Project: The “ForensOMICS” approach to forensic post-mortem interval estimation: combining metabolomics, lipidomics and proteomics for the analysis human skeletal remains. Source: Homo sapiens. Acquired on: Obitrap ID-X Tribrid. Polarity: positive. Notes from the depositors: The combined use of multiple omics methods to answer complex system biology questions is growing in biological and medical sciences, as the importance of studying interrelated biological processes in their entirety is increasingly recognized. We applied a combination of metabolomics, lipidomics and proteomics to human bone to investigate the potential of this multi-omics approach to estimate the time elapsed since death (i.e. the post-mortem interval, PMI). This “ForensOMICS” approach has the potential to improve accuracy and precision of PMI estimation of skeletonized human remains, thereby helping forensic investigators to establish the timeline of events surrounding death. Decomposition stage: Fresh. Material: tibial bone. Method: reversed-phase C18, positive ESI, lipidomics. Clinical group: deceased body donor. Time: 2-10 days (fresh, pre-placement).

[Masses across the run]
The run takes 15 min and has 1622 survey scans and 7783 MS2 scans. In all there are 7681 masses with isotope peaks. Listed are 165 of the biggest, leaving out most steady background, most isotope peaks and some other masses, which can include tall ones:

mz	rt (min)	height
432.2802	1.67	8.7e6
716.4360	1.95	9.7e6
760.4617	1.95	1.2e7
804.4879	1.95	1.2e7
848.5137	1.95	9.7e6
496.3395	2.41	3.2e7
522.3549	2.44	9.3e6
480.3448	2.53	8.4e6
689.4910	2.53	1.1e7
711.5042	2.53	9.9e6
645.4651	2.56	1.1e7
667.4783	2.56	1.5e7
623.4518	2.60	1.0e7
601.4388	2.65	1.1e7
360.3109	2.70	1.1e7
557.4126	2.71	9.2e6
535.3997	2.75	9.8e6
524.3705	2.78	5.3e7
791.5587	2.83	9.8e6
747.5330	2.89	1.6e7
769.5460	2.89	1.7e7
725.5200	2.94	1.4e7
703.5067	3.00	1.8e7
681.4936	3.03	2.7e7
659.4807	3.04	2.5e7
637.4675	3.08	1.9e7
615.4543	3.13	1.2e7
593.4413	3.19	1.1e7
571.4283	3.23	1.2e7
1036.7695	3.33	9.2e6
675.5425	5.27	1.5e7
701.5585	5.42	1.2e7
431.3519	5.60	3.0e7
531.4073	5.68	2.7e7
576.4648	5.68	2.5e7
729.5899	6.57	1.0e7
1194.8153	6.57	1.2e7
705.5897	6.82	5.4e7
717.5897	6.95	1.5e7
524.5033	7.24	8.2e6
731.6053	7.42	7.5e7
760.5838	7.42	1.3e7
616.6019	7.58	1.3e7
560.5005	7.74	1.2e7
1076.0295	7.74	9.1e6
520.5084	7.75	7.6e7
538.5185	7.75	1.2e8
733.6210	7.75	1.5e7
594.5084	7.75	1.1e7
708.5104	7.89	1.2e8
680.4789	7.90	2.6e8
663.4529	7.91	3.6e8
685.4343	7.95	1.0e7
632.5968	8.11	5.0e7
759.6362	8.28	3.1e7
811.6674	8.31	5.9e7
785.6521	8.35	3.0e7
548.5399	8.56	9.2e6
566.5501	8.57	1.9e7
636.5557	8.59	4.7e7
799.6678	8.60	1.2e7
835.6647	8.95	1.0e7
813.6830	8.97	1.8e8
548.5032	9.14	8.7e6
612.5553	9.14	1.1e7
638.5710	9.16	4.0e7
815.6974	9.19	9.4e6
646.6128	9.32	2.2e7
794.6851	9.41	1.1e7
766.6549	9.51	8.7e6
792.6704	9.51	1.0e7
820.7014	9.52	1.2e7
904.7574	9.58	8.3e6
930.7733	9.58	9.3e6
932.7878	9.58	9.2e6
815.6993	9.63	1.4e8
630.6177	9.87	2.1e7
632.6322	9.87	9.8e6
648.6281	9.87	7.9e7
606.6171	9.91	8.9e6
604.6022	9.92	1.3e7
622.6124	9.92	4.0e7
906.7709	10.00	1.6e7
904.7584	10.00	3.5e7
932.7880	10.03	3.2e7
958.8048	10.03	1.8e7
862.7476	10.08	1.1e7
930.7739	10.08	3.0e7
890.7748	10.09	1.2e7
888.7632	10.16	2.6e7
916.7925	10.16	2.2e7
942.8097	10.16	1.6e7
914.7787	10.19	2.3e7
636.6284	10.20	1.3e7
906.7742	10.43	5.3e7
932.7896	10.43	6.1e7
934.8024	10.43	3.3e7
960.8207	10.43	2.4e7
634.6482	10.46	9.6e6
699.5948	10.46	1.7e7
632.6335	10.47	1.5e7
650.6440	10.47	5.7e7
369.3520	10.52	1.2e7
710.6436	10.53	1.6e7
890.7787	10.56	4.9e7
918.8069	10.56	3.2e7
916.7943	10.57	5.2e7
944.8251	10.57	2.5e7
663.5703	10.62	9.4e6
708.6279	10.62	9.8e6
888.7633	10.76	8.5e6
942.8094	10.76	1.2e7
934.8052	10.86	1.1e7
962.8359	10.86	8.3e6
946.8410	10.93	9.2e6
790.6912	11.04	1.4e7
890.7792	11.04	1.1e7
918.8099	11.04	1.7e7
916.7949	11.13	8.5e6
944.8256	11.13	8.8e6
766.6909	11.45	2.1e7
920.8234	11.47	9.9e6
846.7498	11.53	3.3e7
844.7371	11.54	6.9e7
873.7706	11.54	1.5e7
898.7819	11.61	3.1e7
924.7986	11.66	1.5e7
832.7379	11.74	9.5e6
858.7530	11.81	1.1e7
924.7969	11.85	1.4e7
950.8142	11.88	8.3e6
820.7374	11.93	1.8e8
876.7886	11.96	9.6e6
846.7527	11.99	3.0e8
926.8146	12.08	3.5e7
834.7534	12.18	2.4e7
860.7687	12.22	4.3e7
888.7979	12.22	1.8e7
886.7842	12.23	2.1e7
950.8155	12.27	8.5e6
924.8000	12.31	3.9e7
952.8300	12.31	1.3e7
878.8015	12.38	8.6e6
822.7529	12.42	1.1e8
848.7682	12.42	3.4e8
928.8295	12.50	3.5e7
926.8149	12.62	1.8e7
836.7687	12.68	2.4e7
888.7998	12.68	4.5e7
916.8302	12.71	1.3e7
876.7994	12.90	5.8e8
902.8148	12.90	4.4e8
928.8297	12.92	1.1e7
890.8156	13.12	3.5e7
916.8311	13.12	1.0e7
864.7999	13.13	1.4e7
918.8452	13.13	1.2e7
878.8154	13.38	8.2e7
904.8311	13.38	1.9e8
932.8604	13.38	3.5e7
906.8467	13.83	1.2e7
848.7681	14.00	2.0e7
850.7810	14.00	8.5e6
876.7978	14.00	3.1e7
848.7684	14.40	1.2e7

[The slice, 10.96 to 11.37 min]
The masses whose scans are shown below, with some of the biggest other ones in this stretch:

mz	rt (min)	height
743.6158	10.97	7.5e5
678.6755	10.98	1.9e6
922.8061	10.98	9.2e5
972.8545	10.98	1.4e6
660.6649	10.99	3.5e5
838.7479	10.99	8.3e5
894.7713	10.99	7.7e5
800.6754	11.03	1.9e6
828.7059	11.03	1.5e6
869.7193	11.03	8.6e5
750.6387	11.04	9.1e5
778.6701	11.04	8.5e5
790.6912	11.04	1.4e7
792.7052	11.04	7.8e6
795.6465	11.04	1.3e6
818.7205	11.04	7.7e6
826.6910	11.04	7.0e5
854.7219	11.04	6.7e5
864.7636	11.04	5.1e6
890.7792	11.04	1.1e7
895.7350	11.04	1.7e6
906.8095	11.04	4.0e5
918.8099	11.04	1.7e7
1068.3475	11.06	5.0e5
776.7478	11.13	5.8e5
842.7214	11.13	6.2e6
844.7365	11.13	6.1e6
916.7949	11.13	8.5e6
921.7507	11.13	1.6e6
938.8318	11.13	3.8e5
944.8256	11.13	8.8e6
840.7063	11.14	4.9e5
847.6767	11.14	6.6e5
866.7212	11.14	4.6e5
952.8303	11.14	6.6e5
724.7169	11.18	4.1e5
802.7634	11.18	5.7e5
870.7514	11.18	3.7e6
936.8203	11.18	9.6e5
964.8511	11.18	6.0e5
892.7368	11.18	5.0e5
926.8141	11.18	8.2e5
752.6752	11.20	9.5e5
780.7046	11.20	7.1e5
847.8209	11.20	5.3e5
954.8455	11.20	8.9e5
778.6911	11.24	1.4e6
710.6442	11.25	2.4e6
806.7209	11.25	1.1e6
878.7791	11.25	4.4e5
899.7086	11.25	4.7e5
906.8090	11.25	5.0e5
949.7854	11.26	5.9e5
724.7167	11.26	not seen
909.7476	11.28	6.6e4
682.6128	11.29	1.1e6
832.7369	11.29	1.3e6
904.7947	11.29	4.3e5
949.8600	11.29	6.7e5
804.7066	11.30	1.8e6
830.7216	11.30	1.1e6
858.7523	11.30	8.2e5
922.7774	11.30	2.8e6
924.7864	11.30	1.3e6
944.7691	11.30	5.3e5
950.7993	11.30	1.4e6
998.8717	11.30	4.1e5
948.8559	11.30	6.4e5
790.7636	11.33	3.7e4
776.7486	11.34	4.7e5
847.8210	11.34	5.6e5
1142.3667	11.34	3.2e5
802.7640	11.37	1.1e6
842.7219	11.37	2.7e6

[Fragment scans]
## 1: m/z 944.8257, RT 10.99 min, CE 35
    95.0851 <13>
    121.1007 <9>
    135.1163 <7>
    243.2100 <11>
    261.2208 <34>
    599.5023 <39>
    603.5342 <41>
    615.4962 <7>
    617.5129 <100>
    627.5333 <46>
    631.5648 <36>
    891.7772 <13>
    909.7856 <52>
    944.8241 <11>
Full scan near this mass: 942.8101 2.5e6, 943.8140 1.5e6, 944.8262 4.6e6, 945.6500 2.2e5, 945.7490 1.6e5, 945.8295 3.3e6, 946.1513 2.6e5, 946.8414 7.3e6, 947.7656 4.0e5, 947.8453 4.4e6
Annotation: Ion formula probably C59H110NO7+.
Peak formulas, by exact mass:
- 95.0851 = C7H11+
- 121.1007 = C9H13+
- 135.1163 = C10H15+
- 243.2100 = C18H27+
- 261.2208 = C18H29O+
- 599.5023 = C39H67O4+
- 603.5342 = C39H71O4+
- 615.4962 = C39H67O5+
- 617.5129 = C39H69O5+
- 627.5333 = C41H71O4+
- 631.5648 = C41H75O4+
- 891.7772 = C59H103O5+ loss of 2 H2O + NH3
- 909.7856 = C59H105O6+ loss of H2O + NH3
- 944.8241 = precursor

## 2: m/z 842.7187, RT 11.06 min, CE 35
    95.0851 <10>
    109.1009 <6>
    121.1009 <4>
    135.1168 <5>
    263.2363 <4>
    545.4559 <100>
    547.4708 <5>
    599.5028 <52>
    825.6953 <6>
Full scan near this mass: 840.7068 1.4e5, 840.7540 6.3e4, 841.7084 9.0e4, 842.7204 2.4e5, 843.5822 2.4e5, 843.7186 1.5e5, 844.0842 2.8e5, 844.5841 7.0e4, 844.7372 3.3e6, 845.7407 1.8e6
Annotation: Ion C53H96NO6+, likely [M+NH4]+ of C53H92O6; structure open. Likely class: Glycerolipids.
Peak formulas, by exact mass:
- 95.0851 = C7H11+
- 109.1009 = C8H13+
- 121.1009 = C9H13+
- 135.1168 = C10H15+
- 263.2363 = C18H31O+
- 545.4559 = C35H61O4+
- 547.4708 = C35H63O4+
- 599.5028 = C39H67O4+
- 825.6953 = C53H93O6+ loss of NH3

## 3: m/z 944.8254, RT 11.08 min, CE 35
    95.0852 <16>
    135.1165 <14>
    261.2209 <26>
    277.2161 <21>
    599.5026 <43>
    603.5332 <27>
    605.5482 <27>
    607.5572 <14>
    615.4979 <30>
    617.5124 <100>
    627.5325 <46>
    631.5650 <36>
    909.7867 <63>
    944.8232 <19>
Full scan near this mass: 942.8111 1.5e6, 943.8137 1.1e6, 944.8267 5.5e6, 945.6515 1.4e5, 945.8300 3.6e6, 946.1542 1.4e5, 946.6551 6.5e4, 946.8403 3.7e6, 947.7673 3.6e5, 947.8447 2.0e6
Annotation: Ion formula probably C59H110NO7+.
Peak formulas, by exact mass:
- 95.0852 = C7H11+
- 135.1165 = C10H15+
- 261.2209 = C18H29O+
- 277.2161 = C18H29O2+
- 599.5026 = C39H67O4+
- 603.5332 = C39H71O4+
- 605.5482 = C39H73O4+
- 615.4979 = C39H67O5+
- 617.5124 = C39H69O5+
- 627.5325 = C41H71O4+
- 631.5650 = C41H75O4+
- 909.7867 = C59H105O6+ loss of H2O + NH3
- 944.8232 = precursor

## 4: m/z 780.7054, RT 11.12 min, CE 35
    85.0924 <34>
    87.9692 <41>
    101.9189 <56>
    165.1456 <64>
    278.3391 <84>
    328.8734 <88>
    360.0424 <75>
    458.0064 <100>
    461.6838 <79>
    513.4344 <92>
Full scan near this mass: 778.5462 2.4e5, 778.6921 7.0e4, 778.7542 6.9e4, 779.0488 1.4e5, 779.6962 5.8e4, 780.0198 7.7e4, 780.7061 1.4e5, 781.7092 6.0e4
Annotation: Ion formula probably C48H94NO6+. A better scan would help confirm this.

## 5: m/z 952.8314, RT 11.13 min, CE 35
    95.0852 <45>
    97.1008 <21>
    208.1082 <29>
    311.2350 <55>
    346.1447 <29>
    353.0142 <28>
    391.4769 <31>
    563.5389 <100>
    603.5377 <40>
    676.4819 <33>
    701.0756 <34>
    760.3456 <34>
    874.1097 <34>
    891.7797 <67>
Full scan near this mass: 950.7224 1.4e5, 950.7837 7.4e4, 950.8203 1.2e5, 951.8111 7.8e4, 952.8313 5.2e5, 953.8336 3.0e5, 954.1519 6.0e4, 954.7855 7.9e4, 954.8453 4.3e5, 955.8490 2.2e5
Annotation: Composition C61H110NO6+; not identified further. Likely class: Glycerolipids.
Peak formulas, by exact mass:
- 95.0852 = C7H11+
- 97.1008 = C7H13+
- 208.1082 = C12H16O3+•
- 311.2350 = C22H31O+
- 563.5389 = C37H71O3+
- 603.5377 = C42H69NO+•
- 891.7797 = C59H103O5+ loss of C2H7NO

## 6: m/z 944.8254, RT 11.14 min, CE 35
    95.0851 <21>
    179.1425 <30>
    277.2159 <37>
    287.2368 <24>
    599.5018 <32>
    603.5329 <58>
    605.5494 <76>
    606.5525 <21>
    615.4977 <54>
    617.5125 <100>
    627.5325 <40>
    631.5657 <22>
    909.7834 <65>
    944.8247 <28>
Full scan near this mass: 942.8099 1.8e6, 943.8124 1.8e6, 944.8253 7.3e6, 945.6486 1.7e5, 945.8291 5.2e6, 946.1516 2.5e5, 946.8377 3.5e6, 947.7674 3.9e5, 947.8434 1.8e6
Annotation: Ion formula probably C59H110NO7+.
Peak formulas, by exact mass:
- 95.0851 = C7H11+
- 179.1425 = C12H19O+
- 277.2159 = C18H29O2+
- 287.2368 = C20H31O+
- 599.5018 = C39H67O4+
- 603.5329 = C39H71O4+
- 605.5494 = C39H73O4+
- 615.4977 = C39H67O5+
- 617.5125 = C39H69O5+
- 627.5325 = C41H71O4+
- 631.5657 = C41H75O4+
- 944.8247 = precursor

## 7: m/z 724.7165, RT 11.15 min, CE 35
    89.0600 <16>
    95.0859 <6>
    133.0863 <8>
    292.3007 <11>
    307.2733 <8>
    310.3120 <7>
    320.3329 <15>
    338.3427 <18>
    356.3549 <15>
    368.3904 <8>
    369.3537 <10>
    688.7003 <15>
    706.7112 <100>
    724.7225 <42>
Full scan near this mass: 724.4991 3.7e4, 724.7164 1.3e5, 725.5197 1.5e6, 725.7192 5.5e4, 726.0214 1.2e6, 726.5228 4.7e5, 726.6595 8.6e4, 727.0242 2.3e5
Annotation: Ion formula probably C46H94NO4+. A better scan would help confirm this.

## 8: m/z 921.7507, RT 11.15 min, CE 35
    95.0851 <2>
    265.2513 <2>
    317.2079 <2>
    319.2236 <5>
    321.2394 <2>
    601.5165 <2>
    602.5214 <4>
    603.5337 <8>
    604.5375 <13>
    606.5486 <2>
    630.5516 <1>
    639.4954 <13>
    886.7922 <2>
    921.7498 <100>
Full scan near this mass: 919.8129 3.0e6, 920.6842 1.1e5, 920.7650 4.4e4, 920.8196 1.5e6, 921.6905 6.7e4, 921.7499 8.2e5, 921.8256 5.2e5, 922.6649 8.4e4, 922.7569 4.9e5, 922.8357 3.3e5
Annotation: Ion formula probably C57H102NaO7+.
Peak formulas, by exact mass:
- 95.0851 = C7H11+
- 265.2513 = C18H33O+
- 317.2079 = C18H30NaO3+
- 319.2236 = C18H32NaO3+
- 321.2394 = C18H34NaO3+
- 603.5337 = C39H71O4+
- 921.7498 = precursor

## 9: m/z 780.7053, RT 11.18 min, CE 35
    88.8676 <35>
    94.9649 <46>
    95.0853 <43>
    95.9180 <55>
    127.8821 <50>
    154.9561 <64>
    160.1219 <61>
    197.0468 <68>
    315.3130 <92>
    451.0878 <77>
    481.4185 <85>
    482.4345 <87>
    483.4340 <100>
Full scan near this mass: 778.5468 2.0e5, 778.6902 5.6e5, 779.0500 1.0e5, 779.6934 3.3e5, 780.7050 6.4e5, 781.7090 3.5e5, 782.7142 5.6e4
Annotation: Ion formula probably C48H94NO6+. A better scan would help confirm this.

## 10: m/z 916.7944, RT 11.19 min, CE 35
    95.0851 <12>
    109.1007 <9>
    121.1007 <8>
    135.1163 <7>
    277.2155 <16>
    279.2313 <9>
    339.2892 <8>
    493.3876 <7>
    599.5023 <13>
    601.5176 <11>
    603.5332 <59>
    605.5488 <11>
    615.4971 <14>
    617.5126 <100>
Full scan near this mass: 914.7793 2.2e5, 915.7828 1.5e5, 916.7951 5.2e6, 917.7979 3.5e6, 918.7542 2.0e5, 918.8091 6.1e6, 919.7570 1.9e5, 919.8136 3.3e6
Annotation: Ion formula probably C57H106NO7+.
Peak formulas, by exact mass:
- 95.0851 = C7H11+
- 109.1007 = C8H13+
- 121.1007 = C9H13+
- 135.1163 = C10H15+
- 277.2155 = C18H29O2+
- 279.2313 = C18H31O2+
- 339.2892 = C21H39O3+
- 493.3876 = C30H53O5+
- 599.5023 = C39H67O4+
- 601.5176 = C39H69O4+
- 603.5332 = C39H71O4+
- 605.5488 = C39H73O4+
- 615.4971 = C39H67O5+
- 617.5126 = C39H69O5+

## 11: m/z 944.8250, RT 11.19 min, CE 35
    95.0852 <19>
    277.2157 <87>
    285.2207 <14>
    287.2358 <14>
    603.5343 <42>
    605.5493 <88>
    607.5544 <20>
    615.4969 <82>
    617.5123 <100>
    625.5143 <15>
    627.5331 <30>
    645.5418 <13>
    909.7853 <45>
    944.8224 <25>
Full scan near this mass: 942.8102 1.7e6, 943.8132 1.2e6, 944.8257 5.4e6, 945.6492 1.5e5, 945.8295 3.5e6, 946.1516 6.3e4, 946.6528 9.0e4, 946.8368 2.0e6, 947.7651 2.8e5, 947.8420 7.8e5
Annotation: Ion formula probably C59H110NO7+.
Peak formulas, by exact mass:
- 95.0852 = C7H11+
- 277.2157 = C18H29O2+
- 285.2207 = C20H29O+
- 287.2358 = C20H31O+
- 603.5343 = C39H71O4+
- 605.5493 = C39H73O4+
- 615.4969 = C39H67O5+
- 617.5123 = C39H69O5+
- 627.5331 = C41H71O4+
- 645.5418 = C41H73O5+
- 909.7853 = C59H105O6+ loss of H2O + NH3
- 944.8224 = precursor

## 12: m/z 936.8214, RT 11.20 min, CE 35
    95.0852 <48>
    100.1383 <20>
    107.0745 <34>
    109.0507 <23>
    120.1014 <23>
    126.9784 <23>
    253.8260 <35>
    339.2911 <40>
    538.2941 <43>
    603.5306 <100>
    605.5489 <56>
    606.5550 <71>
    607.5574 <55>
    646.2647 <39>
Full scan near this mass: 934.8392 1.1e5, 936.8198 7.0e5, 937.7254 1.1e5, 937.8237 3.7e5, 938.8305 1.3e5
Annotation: Ion formula probably C57H110NO8+. A better scan would help confirm this.
Peak formulas, by exact mass:
- 95.0852 = C7H11+
- 339.2911 = C24H37N+•
- 603.5306 = C39H71O4+
- 605.5489 = C39H73O4+

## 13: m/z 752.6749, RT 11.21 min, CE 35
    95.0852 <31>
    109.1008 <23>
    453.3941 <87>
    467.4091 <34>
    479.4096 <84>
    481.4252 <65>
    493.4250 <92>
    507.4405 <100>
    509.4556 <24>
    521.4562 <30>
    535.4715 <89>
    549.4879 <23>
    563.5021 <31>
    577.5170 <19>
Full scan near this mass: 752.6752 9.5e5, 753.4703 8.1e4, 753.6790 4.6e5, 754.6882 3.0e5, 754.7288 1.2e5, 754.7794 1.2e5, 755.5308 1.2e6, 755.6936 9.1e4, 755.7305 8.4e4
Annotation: Lipid: TG 43:1 (C46H86O6, [M+NH4]+).
Peak formulas, by exact mass:
- 95.0852 = C7H11+
- 109.1008 = C8H13+
- 453.3941 = C28H53O4+
- 467.4091 = C29H55O4+
- 479.4096 = C30H55O4+
- 481.4252 = C30H57O4+
- 493.4250 = C31H57O4+
- 507.4405 = C32H59O4+
- 509.4556 = C32H61O4+
- 521.4562 = C33H61O4+
- 535.4715 = C34H63O4+
- 549.4879 = C35H65O4+
- 563.5021 = C36H67O4+ loss of C10H23NO2
- 577.5170 = C37H69O4+ loss of C9H21NO2

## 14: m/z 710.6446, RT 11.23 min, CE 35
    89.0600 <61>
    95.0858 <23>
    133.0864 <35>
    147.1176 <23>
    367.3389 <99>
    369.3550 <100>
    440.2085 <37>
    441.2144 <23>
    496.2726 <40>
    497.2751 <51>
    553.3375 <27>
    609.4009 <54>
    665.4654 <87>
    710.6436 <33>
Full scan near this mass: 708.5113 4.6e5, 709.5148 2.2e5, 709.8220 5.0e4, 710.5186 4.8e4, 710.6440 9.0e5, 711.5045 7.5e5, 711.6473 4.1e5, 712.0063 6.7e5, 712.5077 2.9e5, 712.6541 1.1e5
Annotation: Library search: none. No confident formula. Fragments with one fitting formula: 95.0858 C7H11+, 89.0600 C4H9O2+. Possible markers: 89.0600 (polyethylene glycol unit).

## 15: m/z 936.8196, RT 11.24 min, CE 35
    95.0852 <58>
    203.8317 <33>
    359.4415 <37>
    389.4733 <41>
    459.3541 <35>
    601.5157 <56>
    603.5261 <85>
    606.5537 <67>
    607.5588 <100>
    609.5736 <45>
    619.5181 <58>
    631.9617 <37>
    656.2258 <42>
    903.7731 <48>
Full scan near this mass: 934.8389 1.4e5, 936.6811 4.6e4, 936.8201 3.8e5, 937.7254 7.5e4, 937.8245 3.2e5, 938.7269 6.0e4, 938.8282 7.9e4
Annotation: Ion formula probably C57H110NO8+. A better scan would help confirm this.

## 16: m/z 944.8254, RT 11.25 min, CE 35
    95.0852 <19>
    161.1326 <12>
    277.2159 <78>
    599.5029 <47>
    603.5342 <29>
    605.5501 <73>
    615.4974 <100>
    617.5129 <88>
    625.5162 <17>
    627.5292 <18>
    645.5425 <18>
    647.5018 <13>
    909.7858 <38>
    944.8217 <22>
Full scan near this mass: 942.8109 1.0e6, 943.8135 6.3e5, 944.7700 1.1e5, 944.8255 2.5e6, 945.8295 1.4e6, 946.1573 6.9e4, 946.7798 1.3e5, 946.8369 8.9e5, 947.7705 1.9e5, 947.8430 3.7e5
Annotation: Ion formula probably C59H110NO7+.
Peak formulas, by exact mass:
- 95.0852 = C7H11+
- 161.1326 = C12H17+
- 277.2159 = C18H29O2+
- 599.5029 = C39H67O4+
- 603.5342 = C39H71O4+
- 605.5501 = C39H73O4+
- 615.4974 = C39H67O5+
- 617.5129 = C39H69O5+
- 645.5425 = C41H73O5+
- 909.7858 = C59H105O6+ loss of H2O + NH3
- 944.8217 = precursor

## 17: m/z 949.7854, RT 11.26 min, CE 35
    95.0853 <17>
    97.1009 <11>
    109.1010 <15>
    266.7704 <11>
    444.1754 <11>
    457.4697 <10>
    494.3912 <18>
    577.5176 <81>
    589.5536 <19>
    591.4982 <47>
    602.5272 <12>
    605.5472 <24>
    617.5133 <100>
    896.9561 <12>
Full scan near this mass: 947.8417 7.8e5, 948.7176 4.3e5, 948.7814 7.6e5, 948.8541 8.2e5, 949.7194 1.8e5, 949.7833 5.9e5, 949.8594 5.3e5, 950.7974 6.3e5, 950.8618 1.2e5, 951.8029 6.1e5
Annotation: Ion formula probably C59H106NaO7+. The spectrum may be mixed.
Peak formulas, by exact mass:
- 95.0853 = C7H11+
- 97.1009 = C7H13+
- 109.1010 = C8H13+
- 577.5176 = C37H69O4+
- 589.5536 = C39H73O3+
- 591.4982 = C37H67O5+
- 602.5272 = C39H70O4+•
- 617.5133 = C39H69O5+

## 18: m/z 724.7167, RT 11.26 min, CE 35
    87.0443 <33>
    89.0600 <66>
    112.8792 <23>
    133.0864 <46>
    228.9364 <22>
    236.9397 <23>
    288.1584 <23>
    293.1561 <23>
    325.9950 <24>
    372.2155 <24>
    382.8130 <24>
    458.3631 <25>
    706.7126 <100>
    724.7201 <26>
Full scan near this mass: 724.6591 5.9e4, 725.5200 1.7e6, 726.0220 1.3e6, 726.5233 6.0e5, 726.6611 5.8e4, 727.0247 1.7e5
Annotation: Ion formula probably C46H94NO4+. A better scan would help confirm this.

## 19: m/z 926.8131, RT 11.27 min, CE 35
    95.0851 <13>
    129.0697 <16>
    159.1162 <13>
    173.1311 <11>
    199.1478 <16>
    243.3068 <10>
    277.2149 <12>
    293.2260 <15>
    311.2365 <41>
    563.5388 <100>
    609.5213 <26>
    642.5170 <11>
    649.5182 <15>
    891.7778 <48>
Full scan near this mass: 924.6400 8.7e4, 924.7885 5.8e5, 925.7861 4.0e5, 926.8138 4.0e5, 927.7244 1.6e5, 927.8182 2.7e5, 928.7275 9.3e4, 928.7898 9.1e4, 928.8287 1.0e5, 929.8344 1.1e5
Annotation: Ion formula probably C59H108NO6+.
Peak formulas, by exact mass:
- 95.0851 = C7H11+
- 129.0697 = C10H9+
- 159.1162 = C12H15+
- 173.1311 = C13H17+
- 199.1478 = C15H19+
- 277.2149 = C18H29O2+
- 293.2260 = C22H29+
- 311.2365 = C22H31O+
- 563.5388 = C37H71O3+
- 609.5213 = C41H69O3+
- 891.7778 = C59H103O5+ loss of H2O + NH3

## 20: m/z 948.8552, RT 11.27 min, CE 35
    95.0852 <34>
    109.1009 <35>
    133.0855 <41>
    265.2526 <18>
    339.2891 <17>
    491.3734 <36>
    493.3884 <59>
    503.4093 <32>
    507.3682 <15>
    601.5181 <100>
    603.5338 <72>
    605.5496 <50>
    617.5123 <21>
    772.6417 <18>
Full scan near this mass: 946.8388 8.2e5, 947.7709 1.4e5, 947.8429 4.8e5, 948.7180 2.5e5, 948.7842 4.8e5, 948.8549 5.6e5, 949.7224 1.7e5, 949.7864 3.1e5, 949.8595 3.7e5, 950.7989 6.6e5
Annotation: Ion formula probably C59H114NO7+. The spectrum may be mixed.
Peak formulas, by exact mass:
- 95.0852 = C7H11+
- 109.1009 = C8H13+
- 265.2526 = C18H33O+
- 339.2891 = C21H39O3+
- 491.3734 = C30H51O5+
- 493.3884 = C30H53O5+
- 503.4093 = C32H55O4+
- 507.3682 = C30H51O6+
- 603.5338 = C39H71O4+
- 605.5496 = C39H73O4+

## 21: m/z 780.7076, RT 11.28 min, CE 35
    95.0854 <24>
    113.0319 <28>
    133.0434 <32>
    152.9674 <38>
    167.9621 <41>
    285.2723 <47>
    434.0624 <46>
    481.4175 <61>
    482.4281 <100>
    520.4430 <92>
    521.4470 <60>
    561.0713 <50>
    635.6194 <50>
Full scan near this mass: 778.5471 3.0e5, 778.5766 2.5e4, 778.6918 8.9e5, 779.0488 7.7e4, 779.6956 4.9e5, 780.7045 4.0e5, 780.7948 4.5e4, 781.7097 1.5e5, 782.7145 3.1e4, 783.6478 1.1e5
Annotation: Ion formula probably C48H94NO6+. Some main peaks are unassigned, so the spectrum may be mixed.

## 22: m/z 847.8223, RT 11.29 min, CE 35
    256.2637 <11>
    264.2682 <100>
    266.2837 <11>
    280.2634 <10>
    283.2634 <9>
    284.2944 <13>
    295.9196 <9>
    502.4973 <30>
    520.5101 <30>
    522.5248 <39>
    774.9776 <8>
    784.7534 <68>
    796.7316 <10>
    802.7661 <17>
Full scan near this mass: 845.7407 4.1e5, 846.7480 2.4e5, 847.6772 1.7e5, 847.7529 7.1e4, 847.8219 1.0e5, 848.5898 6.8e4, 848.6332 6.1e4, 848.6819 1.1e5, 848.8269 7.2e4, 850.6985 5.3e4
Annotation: Ion formula probably C54H107N2O4+. The spectrum may be mixed.
Peak formulas, by exact mass:
- 256.2637 = C16H34NO+
- 264.2682 = C18H34N+
- 266.2837 = C18H36N+
- 280.2634 = C18H34NO+
- 283.2634 = C18H35O2+
- 284.2944 = C18H38NO+
- 502.4973 = C34H64NO+
- 522.5248 = C34H68NO2+
- 784.7534 = C52H98NO3+
Chance of each structure for C54H103NO4 [M+NH4]+:
- CCCCCCCCC=CCCCCCCCCCC(=O)OCC(NC(=O)CCCCCCCCCCCCCCC)C(O)C=CCCCCCCCCCCCCC (in silico), p=18%
- something else, p=82%

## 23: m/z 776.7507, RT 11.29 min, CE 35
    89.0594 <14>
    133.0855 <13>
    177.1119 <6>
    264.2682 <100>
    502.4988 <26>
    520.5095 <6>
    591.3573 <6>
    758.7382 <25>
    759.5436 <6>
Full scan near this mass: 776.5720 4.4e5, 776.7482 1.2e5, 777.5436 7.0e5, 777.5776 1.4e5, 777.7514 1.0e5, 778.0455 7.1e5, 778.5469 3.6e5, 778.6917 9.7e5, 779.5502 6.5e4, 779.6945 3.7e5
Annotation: Tentatively CCCCCCCCCCCCCC=CC(O)C(COC(=O)CCCCCCCCCCCCCCC)NC(=O)CCCCCCCCCCCCCCC or a related isomer (C50H97NO4, [M+H]+). Likely class: Fatty Acyls. The spectrum may be mixed.
Peak formulas, by exact mass:
- 264.2682 = C18H34N+
- 758.7382 = C50H96NO3+ loss of H2O

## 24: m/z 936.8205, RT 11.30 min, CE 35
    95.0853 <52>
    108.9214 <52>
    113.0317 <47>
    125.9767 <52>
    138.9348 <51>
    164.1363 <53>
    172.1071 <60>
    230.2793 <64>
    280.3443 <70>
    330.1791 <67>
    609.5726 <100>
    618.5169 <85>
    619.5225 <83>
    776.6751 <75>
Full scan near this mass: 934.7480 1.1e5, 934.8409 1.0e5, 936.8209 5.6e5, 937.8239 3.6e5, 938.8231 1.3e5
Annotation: Ion formula probably C57H110NO8+. A better scan would help confirm this. Some main peaks are unassigned, so the spectrum may be mixed.

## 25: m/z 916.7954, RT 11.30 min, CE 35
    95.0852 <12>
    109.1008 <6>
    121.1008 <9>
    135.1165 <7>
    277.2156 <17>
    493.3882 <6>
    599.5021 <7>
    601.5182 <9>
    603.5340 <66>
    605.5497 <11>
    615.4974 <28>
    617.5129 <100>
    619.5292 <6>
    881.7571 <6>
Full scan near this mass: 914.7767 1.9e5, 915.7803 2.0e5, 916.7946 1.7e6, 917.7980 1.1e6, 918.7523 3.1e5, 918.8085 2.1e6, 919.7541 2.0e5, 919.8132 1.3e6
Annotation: Ion formula probably C57H106NO7+.
Peak formulas, by exact mass:
- 95.0852 = C7H11+
- 109.1008 = C8H13+
- 121.1008 = C9H13+
- 135.1165 = C10H15+
- 277.2156 = C18H29O2+
- 493.3882 = C30H53O5+
- 599.5021 = C39H67O4+
- 601.5182 = C39H69O4+
- 603.5340 = C39H71O4+
- 605.5497 = C39H73O4+
- 615.4974 = C39H67O5+
- 617.5129 = C39H69O5+
- 619.5292 = C39H71O5+
- 881.7571 = C57H101O6+ loss of H2O + NH3

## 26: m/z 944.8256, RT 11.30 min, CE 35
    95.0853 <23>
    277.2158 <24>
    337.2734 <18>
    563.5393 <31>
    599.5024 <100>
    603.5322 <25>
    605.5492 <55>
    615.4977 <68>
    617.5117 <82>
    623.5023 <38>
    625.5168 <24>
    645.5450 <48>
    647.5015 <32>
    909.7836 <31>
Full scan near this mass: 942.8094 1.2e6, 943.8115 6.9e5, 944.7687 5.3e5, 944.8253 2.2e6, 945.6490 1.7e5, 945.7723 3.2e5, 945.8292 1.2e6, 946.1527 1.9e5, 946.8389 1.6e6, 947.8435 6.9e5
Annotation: Ion formula probably C59H110NO7+.
Peak formulas, by exact mass:
- 95.0853 = C7H11+
- 277.2158 = C18H29O2+
- 337.2734 = C21H37O3+
- 563.5393 = C37H71O3+
- 599.5024 = C39H67O4+
- 603.5322 = C39H71O4+
- 605.5492 = C39H73O4+
- 615.4977 = C39H67O5+
- 617.5117 = C39H69O5+
- 645.5450 = C41H73O5+

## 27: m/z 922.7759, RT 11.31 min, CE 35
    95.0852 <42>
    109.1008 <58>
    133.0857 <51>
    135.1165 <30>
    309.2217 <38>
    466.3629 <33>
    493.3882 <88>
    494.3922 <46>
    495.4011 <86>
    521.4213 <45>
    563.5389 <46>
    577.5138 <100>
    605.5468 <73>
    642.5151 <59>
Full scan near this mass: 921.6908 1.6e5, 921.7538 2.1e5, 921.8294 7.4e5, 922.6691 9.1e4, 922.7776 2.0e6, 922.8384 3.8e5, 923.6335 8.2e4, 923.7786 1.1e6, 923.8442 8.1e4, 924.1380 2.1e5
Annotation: Ion formula probably C59H102NO6+. The selected precursor is its M+2 isotope peak.

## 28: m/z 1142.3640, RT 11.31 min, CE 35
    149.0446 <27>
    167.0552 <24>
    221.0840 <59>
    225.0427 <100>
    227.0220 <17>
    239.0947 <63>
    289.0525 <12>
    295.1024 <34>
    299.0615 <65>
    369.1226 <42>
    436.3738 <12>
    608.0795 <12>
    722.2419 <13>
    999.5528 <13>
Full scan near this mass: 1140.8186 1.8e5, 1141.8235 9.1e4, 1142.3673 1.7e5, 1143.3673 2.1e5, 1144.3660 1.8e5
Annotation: Reads as siloxane background ion.

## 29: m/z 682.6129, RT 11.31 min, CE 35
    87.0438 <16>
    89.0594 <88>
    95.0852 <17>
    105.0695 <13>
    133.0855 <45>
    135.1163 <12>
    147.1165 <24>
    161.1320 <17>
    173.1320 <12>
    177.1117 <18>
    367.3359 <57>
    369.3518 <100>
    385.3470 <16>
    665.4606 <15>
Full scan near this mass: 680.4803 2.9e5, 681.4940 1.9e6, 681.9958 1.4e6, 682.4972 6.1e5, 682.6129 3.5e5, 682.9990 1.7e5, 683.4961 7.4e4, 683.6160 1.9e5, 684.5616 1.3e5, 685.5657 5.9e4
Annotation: Probably CE 18:2;O, C45H76O3, as [M+NH4]+. The spectrum may be mixed.
Peak formulas, by exact mass:
- 87.0438 = C4H7O2+
- 95.0852 = C7H11+
- 105.0695 = C8H9+
- 135.1163 = C10H15+
- 147.1165 = C11H15+
- 161.1320 = C12H17+
- 173.1320 = C13H17+
- 367.3359 = C27H43+
- 369.3518 = C27H45+

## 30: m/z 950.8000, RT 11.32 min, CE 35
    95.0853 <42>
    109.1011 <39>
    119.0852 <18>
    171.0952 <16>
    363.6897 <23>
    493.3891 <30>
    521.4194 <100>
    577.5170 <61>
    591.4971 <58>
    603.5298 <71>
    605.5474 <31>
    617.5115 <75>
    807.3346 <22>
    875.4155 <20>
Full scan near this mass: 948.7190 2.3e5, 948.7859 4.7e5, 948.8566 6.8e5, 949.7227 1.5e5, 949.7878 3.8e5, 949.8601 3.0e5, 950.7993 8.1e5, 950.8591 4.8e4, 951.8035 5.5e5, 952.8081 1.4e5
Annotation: Ion formula probably C57H108NO9+. A better scan would help confirm this.
Peak formulas, by exact mass:
- 95.0853 = C7H11+
- 109.1011 = C8H13+
- 119.0852 = C9H11+
- 493.3891 = C30H53O5+
- 577.5170 = C37H69O4+
- 591.4971 = C37H67O5+
- 605.5474 = C39H73O4+
- 617.5115 = C39H69O5+

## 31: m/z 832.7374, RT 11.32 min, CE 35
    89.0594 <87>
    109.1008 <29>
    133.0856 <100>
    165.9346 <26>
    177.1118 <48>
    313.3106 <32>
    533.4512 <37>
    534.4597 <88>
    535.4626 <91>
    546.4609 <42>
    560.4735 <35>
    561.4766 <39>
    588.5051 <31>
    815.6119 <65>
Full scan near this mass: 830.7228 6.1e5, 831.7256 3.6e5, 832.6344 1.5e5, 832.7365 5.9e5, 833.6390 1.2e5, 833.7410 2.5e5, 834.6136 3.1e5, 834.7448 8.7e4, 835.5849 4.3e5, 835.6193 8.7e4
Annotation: Composition C52H98NO6+; not identified further.

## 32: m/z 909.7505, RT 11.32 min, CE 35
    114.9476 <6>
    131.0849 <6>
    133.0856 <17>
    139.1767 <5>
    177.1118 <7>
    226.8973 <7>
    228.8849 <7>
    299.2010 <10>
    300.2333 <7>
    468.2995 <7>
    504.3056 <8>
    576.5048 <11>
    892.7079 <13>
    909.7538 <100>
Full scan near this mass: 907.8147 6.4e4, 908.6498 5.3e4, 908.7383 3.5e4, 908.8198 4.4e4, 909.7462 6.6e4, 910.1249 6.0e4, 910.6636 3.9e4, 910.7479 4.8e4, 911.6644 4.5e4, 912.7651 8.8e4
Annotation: Composition C56H102NaO7+; not identified further. This ion alone may not settle the call.

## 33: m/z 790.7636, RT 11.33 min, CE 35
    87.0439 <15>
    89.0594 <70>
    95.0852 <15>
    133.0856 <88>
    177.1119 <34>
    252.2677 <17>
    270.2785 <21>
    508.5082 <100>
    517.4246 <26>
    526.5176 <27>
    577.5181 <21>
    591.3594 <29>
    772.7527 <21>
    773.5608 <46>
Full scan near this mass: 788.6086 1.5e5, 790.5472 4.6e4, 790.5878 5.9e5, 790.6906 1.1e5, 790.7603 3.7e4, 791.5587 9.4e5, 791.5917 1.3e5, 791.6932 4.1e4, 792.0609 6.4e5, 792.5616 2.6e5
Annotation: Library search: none. No confident formula. Fragments with one fitting formula: 95.0852 C7H11+, 89.0594 C4H9O2+, 87.0439 C4H7O2+. Possible markers: 89.0594 (polyethylene glycol unit). The spectrum may be mixed.

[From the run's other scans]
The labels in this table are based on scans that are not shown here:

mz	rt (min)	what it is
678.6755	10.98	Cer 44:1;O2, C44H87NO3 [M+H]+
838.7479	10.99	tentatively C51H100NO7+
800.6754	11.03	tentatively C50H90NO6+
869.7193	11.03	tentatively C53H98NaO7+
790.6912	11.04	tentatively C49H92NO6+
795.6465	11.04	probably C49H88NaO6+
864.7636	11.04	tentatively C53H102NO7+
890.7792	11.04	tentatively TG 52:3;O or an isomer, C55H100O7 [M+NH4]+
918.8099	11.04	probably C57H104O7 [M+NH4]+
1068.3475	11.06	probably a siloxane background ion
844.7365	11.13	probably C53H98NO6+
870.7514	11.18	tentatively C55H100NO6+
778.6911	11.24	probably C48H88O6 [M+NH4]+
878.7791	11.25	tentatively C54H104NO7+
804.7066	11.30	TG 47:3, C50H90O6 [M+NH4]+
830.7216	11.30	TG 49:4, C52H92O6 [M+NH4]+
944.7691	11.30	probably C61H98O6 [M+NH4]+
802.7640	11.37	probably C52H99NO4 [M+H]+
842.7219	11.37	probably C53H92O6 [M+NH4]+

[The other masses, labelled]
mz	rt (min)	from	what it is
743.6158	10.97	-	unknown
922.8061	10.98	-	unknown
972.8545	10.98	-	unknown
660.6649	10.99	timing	probably [M+H-H2O]+ of the molecule that gives 678.6755 (Cer 44:1;O2)
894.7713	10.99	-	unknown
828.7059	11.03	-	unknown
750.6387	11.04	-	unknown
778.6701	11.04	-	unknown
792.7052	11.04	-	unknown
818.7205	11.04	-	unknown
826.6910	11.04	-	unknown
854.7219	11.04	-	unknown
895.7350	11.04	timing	probably [M+Na]+ of the molecule that gives 890.7792 (tentatively TG 52:3;O or an isomer)
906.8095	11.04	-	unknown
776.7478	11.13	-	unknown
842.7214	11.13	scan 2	probably C53H92O6 [M+NH4]+
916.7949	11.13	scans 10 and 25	tentatively C57H106NO7+
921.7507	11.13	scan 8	tentatively C57H102NaO7+
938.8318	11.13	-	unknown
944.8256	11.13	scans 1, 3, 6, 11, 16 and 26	tentatively C59H110NO7+
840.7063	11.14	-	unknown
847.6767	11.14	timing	probably [M+Na]+ of the molecule that gives 842.7214 (C53H92O6)
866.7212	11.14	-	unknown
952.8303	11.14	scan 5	C61H110NO6+
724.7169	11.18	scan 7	tentatively C46H94NO4+
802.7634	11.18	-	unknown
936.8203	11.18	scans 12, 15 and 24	tentatively C57H110NO8+
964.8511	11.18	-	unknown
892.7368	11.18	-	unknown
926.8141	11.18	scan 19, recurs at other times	tentatively C59H108NO6+ (perhaps background, or a peak's tail)
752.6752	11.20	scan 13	TG 43:1, C46H86O6 [M+NH4]+
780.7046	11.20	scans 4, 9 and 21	tentatively C48H94NO6+
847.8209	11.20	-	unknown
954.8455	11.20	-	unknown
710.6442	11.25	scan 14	unknown
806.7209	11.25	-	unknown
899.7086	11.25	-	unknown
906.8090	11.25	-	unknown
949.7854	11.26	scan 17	tentatively C59H106NaO7+ (the spectrum may be mixed)
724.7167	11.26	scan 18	tentatively C46H94NO4+ (not in the survey scan, so doubtful)
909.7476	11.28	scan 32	probably C56H102NaO7+
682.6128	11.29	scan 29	likely CE 18:2;O, C45H76O3 [M+NH4]+ (the spectrum may be mixed)
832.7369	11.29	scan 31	probably C52H98NO6+
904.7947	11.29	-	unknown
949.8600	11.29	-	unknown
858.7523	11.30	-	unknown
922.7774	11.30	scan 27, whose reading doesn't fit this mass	unknown
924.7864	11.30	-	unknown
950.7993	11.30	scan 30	tentatively C57H108NO9+
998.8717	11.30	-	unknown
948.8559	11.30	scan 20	tentatively C59H114NO7+ (the spectrum may be mixed)
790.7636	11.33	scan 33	unknown
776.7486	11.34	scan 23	tentatively CCCCCCCCCCCCCC=CC(O)C(COC(=O)CCCCCCCCCCCCCCC)NC(=O)CCCCCCCCCCCCCCC or an isomer, C50H97NO4 [M+H]+ (the spectrum may be mixed)
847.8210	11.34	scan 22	tentatively C54H107N2O4+ (the spectrum may be mixed)
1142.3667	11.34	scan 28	probably a siloxane background ion

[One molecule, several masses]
- At 10.98 min, 2 masses probably come from one molecule, Cer 44:1;O2 (C44H87NO3): 678.6755 [M+H]+ and 660.6649 [M+H-H2O]+.
- At 11.04 min, 2 masses probably come from one molecule, tentatively TG 52:3;O or an isomer (C55H100O7): 890.7792 [M+NH4]+ and 895.7350 [M+Na]+.
- At 11.13 min, 2 masses probably come from one molecule, C53H92O6: 842.7214 [M+NH4]+ and 847.6767 [M+Na]+.